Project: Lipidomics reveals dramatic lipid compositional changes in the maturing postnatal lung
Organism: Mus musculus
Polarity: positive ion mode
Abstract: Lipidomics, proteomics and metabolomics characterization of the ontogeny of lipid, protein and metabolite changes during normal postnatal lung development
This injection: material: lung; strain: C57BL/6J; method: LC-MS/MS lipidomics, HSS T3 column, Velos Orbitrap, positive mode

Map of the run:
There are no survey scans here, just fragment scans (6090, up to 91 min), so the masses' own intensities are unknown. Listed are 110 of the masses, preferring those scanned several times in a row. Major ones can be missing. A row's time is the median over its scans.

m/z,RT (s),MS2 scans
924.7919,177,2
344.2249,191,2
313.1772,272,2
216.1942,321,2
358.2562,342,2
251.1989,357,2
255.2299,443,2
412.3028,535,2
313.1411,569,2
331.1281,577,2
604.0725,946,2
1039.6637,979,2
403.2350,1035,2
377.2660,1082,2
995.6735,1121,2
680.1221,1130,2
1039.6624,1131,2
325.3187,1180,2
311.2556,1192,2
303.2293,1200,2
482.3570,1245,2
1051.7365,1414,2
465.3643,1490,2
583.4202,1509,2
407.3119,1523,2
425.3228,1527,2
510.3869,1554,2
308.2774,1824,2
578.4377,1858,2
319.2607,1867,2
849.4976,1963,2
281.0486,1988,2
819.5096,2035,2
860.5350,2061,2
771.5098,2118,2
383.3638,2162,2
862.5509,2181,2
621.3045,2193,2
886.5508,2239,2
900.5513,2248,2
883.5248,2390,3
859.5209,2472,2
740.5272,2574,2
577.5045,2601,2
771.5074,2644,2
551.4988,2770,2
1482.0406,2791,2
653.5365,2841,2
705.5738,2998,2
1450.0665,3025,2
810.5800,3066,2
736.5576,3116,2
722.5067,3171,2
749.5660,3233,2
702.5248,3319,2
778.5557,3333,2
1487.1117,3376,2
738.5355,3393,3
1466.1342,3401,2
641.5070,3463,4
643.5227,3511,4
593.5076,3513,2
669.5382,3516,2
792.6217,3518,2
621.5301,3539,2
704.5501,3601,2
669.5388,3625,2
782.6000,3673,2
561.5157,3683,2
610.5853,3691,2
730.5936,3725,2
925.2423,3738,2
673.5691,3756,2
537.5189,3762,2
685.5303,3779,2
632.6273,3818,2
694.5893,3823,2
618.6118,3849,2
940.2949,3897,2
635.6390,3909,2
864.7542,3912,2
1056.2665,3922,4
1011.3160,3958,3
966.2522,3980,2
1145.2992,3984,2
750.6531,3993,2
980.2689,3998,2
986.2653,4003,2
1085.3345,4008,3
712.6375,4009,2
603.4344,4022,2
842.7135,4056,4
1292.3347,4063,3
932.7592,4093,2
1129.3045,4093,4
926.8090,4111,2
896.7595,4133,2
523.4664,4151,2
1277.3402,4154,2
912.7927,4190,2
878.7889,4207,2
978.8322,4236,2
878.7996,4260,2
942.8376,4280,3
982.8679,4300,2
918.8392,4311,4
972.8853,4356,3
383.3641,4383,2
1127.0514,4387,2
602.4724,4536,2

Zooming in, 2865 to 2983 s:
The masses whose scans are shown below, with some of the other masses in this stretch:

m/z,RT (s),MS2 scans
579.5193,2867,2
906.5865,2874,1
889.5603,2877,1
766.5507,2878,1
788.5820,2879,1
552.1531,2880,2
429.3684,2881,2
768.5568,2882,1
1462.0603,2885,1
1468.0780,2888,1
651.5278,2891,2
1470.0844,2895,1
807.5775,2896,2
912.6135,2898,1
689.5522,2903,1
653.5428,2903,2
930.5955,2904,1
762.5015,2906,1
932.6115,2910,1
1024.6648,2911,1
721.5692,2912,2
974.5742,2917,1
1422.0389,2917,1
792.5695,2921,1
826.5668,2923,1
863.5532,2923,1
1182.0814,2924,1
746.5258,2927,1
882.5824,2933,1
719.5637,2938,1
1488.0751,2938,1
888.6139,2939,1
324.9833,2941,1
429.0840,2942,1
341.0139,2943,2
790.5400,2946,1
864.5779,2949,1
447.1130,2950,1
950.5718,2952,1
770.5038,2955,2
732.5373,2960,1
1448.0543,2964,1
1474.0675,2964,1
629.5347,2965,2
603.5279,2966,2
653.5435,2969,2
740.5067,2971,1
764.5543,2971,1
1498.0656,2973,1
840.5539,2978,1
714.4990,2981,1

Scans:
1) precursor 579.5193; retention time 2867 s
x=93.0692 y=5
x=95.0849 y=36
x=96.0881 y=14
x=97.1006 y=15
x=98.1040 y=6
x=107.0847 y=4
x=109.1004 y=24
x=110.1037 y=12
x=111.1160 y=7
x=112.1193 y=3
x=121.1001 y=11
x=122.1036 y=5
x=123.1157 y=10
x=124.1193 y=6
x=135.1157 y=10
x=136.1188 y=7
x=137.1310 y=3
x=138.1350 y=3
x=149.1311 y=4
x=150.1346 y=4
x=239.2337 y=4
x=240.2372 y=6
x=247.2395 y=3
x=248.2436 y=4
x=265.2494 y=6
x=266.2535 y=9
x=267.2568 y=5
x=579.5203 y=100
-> Formula candidates: C39H67N2O+ 0.08. By mass alone: 149.1311 C11H17+, 137.1310 C10H17+, 135.1157 C10H15+, 123.1157 C9H15+, 121.1001 C9H13+, 111.1160 C8H15+, 109.1004 C8H13+, 107.0847 C8H11+, 97.1006 C7H13+, 95.0849 C7H11+, 93.0692 C7H9+.

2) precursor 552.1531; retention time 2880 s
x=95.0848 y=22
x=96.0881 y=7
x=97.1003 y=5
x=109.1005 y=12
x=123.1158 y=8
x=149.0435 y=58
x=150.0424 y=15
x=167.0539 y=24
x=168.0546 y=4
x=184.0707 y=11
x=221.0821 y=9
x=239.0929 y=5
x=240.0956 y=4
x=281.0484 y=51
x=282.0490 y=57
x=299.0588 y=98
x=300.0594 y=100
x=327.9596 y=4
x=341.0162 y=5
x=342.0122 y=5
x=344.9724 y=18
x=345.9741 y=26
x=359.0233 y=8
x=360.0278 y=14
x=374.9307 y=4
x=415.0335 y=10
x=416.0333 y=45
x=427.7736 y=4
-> By mass alone: 149.0435 C5H9O5+, 123.1158 C9H15+, 109.1005 C8H13+, 95.0848 C7H11+.

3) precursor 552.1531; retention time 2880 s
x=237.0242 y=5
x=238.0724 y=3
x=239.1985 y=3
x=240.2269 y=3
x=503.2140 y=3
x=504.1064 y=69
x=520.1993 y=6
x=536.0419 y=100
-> Reads as siloxane background ion. A better scan would help confirm this.

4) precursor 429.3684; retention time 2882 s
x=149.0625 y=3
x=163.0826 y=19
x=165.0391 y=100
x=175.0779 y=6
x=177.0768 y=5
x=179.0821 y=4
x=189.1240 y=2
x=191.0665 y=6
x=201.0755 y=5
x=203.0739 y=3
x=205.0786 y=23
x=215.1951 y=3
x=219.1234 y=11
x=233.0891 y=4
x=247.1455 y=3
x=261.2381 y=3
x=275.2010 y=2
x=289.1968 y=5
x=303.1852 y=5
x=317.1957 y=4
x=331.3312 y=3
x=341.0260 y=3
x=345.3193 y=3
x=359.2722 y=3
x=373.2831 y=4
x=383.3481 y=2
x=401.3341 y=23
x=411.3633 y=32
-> Tentative composition C29H49O2+. A better scan would help confirm this. Some main peaks are unassigned, so the spectrum may be mixed.

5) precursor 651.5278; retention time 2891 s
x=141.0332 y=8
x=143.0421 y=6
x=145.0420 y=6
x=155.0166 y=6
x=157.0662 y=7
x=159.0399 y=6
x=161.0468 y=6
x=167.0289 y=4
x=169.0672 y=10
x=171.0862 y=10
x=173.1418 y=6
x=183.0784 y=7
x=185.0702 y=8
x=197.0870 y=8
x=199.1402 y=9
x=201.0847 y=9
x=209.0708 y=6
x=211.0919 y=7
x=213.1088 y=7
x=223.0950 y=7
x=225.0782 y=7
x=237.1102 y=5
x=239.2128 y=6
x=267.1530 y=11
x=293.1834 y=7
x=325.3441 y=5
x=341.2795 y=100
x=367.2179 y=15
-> Composition C43H71O4+; not identified further. A better scan would help confirm this. Some main peaks are unassigned, so the spectrum may be mixed.

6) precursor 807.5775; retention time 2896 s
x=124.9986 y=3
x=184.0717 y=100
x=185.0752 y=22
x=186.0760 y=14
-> Likely the lipid PC 34:2;O2 (C42H80NO10P, [M+NH4]+).
Assigned peaks: 184.0717 C5H15NO4P+

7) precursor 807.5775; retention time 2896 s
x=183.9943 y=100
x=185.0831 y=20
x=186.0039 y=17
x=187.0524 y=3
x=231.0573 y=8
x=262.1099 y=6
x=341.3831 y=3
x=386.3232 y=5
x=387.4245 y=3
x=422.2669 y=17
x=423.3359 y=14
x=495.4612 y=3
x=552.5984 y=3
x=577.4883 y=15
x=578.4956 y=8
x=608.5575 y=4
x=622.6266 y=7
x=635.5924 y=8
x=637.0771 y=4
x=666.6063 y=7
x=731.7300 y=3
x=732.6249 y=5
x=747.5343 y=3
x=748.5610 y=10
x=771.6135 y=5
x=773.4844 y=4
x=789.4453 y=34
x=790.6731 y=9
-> Likely the lipid PC 34:2;O2 (C42H80NO10P, [M+NH4]+). A better scan would help confirm this.
Assigned peaks: 635.5924 C41H79O4+; 578.4956 C32H68NO7+; 577.4883 C35H65N2O4+; 422.2669 C27H36NO3+; 386.3232 C22H44NO4+

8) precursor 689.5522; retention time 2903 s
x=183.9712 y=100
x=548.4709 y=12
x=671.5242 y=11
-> Composition C38H78N2O6P+; not identified further. A better scan would help confirm this. Some main peaks are unassigned, so the spectrum may be mixed.

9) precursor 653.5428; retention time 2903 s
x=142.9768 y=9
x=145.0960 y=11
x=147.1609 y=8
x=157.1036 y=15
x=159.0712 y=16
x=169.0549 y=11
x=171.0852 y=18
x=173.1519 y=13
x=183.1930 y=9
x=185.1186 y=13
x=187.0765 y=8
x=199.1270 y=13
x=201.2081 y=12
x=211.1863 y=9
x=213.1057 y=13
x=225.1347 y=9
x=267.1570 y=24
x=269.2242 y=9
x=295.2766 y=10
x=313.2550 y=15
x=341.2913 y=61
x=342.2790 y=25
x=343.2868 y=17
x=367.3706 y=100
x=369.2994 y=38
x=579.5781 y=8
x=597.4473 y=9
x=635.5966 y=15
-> Composition C43H73O4+; not identified further. A better scan would help confirm this. Some main peaks are unassigned, so the spectrum may be mixed.

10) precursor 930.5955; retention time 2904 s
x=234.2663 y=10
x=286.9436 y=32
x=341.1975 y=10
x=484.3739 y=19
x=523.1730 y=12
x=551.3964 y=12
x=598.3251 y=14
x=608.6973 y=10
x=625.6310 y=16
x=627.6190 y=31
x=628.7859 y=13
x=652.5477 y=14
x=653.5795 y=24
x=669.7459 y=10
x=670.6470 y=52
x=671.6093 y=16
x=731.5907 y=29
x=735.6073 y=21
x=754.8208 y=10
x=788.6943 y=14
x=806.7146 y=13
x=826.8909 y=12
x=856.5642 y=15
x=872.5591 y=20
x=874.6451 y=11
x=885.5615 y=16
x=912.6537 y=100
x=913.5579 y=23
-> Tentative composition C49H89NO13P+. A better scan would help confirm this.

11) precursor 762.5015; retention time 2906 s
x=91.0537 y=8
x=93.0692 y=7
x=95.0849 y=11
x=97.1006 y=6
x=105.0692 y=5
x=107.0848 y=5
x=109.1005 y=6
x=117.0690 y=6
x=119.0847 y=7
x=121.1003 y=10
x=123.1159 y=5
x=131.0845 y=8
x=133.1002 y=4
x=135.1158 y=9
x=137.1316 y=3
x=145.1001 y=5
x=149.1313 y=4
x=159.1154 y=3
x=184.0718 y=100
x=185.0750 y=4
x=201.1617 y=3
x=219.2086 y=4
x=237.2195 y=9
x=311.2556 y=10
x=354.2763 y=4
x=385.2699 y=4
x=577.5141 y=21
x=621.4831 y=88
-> Composition C43H73NO8P+; not identified further.
Assigned peaks: 621.4831 C41H65O4+; 577.5141 C37H69O4+; 354.2763 C24H36NO+; 311.2556 C19H35O3+; 237.2195 C16H29O+; 219.2086 C16H27+; 184.0718 C5H15NO4P+; 145.1001 C11H13+; 135.1158 C10H15+; 133.1002 C10H13+; 131.0845 C10H11+; 123.1159 C9H15+; 121.1003 C9H13+; 119.0847 C9H11+; 117.0690 C9H9+; 109.1005 C8H13+; 107.0848 C8H11+; 105.0692 C8H9+; 97.1006 C7H13+; 95.0849 C7H11+; 93.0692 C7H9+; 91.0537 C7H7+

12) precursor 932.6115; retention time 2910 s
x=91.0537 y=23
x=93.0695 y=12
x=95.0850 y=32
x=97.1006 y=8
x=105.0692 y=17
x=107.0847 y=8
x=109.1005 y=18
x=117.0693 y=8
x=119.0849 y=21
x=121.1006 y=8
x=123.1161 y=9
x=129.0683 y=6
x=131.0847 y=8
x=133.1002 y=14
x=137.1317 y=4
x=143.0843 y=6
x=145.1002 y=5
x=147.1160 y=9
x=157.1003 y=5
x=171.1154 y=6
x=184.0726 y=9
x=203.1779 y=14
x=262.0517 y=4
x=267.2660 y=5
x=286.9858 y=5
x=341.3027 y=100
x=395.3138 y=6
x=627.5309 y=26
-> By mass alone: 171.1154 C13H15+, 147.1160 C11H15+, 145.1002 C11H13+, 143.0843 C11H11+, 133.1002 C10H13+, 131.0847 C10H11+, 123.1161 C9H15+, 121.1006 C9H13+, 119.0849 C9H11+, 117.0693 C9H9+, 109.1005 C8H13+, 107.0847 C8H11+, 105.0692 C8H9+, 97.1006 C7H13+, 95.0850 C7H11+, 93.0695 C7H9+, 91.0537 C7H7+. Possible markers: 91.0537 (benzyl or tropylium).

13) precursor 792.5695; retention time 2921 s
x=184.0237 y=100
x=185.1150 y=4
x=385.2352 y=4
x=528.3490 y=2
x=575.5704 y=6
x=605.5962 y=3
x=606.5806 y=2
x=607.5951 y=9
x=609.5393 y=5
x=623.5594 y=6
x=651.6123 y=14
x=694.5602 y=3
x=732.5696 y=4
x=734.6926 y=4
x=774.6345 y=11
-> Tentative composition C42H83NO10P+. A better scan would help confirm this.
Assigned peaks: 609.5393 C38H73O5+; 575.5704 C39H75O2+; 385.2352 C24H33O4+; 185.1150 C10H17O3+; 184.0237 C7H6NO5+

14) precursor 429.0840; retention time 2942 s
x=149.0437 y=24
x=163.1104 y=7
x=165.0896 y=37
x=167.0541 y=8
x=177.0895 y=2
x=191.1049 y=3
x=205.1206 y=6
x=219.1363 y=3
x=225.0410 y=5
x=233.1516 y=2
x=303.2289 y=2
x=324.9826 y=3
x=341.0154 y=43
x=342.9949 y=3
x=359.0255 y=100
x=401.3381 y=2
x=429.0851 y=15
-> Reads as siloxane background ion.

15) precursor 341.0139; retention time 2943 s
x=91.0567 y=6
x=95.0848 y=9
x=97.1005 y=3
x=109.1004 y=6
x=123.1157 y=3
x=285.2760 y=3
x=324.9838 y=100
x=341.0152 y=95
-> Formula candidates: C10H13O11S+ 0.18; C16H15Cl2O2S+ 0.09. By mass alone: 109.1004 C8H13+, 95.0848 C7H11+.

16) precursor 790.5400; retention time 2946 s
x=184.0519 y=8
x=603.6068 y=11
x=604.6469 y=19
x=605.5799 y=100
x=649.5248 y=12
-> Tentative composition C42H80NO10S+.

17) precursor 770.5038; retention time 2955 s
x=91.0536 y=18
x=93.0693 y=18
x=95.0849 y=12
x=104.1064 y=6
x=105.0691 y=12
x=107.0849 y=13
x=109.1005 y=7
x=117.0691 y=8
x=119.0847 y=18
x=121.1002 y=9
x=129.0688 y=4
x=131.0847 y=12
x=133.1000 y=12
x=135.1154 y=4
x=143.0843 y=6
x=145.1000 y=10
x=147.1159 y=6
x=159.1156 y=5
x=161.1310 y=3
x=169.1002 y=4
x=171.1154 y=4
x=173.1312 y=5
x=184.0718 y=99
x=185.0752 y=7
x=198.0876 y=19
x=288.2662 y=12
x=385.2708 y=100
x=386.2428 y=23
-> Tentative composition C45H73NO7P+.
Assigned peaks: 386.2428 C20H37NO4P+; 385.2708 C25H37O3+; 288.2662 C20H34N+; 198.0876 C6H17NO4P+; 184.0718 C5H15NO4P+; 173.1312 C13H17+; 171.1154 C13H15+; 159.1156 C12H15+; 147.1159 C11H15+; 145.1000 C11H13+; 143.0843 C11H11+; 133.1000 C10H13+; 131.0847 C10H11+; 129.0688 C10H9+; 121.1002 C9H13+; 119.0847 C9H11+; 117.0691 C9H9+; 109.1005 C8H13+; 107.0849 C8H11+; 105.0691 C8H9+; 104.1064 C5H14NO+; 95.0849 C7H11+; 93.0693 C7H9+; 91.0536 C7H7+

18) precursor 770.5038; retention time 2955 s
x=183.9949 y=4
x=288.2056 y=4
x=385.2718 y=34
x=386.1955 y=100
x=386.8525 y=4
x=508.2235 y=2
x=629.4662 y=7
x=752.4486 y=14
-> Tentative composition C45H73NO7P+. A better scan would help confirm this.

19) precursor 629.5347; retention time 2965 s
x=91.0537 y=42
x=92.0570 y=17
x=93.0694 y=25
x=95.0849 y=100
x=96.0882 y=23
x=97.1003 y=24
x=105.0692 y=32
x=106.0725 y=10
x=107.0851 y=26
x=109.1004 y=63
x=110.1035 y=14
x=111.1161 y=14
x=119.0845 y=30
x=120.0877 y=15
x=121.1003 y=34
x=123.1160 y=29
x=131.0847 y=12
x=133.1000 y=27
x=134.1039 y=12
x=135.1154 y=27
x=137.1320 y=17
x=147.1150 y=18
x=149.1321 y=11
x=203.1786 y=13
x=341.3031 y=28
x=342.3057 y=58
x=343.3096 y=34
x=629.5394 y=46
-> By mass alone: 149.1321 C11H17+, 137.1320 C10H17+, 135.1154 C10H15+, 133.1000 C10H13+, 131.0847 C10H11+, 123.1160 C9H15+, 121.1003 C9H13+, 119.0845 C9H11+, 111.1161 C8H15+, 109.1004 C8H13+, 107.0851 C8H11+, 105.0692 C8H9+, 97.1003 C7H13+, 95.0849 C7H11+, 93.0694 C7H9+, 91.0537 C7H7+. Possible markers: 91.0537 (benzyl or tropylium).

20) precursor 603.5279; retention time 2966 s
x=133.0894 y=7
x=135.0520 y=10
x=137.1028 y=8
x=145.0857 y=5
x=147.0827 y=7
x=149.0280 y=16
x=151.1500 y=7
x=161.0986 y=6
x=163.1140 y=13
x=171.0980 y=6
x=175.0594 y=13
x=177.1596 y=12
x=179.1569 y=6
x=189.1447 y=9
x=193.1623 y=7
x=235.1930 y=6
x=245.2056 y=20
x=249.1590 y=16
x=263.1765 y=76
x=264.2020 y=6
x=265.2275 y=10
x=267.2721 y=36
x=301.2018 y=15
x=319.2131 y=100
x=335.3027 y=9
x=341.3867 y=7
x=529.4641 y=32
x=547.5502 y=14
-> Composition C39H71O4+; not identified further. A better scan would help confirm this.

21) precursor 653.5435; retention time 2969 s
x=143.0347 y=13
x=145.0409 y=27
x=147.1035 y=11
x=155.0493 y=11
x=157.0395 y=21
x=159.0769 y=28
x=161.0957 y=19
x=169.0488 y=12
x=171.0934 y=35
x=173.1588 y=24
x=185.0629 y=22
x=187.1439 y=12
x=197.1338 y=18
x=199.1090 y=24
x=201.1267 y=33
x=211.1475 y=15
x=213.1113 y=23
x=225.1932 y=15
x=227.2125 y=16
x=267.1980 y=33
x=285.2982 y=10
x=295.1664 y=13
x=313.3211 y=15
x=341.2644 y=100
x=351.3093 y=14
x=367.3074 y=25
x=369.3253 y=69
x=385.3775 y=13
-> Composition C43H73O4+; not identified further. A better scan would help confirm this. Some main peaks are unassigned, so the spectrum may be mixed.

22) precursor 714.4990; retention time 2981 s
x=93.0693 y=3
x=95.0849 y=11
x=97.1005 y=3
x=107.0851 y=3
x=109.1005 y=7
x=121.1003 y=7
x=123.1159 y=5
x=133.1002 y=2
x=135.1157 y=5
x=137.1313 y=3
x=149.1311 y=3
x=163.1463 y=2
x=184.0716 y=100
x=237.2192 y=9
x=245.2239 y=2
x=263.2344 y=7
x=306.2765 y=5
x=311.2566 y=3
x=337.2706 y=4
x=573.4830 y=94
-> Composition C39H73NO8P+; not identified further.
Assigned peaks: 573.4830 C37H65O4+; 306.2765 C20H36NO+; 263.2344 C18H31O+; 237.2192 C16H29O+; 184.0716 C5H15NO4P+; 135.1157 C10H15+; 123.1159 C9H15+; 121.1003 C9H13+; 109.1005 C8H13+; 95.0849 C7H11+

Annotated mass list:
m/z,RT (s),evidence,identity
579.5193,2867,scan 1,unassigned
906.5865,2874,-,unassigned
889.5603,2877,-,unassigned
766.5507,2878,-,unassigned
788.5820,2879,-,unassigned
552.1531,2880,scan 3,probably a siloxane background ion
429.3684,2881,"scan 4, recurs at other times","tentatively C29H49O2+ (the spectrum may be mixed) (perhaps background, or a peak's tail)"
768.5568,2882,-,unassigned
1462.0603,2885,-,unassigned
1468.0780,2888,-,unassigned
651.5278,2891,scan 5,probably C43H71O4+ (the spectrum may be mixed)
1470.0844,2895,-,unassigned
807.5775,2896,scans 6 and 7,"likely PC 34:2;O2, C42H80NO10P [M+NH4]+"
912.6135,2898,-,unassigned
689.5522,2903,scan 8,probably C38H78N2O6P+ (the spectrum may be mixed)
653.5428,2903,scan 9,probably C43H73O4+ (the spectrum may be mixed)
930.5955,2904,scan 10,tentatively C49H89NO13P+
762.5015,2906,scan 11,C43H73NO8P+
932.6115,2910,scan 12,unassigned
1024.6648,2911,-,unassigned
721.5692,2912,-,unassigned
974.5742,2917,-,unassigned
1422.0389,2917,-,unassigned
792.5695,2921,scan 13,tentatively C42H83NO10P+
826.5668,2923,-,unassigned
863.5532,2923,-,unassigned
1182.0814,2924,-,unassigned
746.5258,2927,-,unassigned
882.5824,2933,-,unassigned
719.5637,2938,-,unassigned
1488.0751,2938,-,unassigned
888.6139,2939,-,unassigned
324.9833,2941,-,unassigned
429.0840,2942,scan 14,probably a siloxane background ion
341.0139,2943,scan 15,unassigned
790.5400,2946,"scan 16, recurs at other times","tentatively C42H80NO10S+ (perhaps background, or a peak's tail)"
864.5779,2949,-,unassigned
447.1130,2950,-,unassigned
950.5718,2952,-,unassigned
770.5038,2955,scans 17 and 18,tentatively C45H73NO7P+
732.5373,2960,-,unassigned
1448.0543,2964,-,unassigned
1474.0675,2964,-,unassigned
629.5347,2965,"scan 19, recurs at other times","unassigned (perhaps background, or a peak's tail)"
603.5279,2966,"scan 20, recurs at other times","probably C39H71O4+ (perhaps background, or a peak's tail)"
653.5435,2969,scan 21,probably C43H73O4+ (the spectrum may be mixed)
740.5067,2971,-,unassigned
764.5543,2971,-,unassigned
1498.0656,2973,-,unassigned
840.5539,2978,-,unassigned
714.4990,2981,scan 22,C39H73NO8P+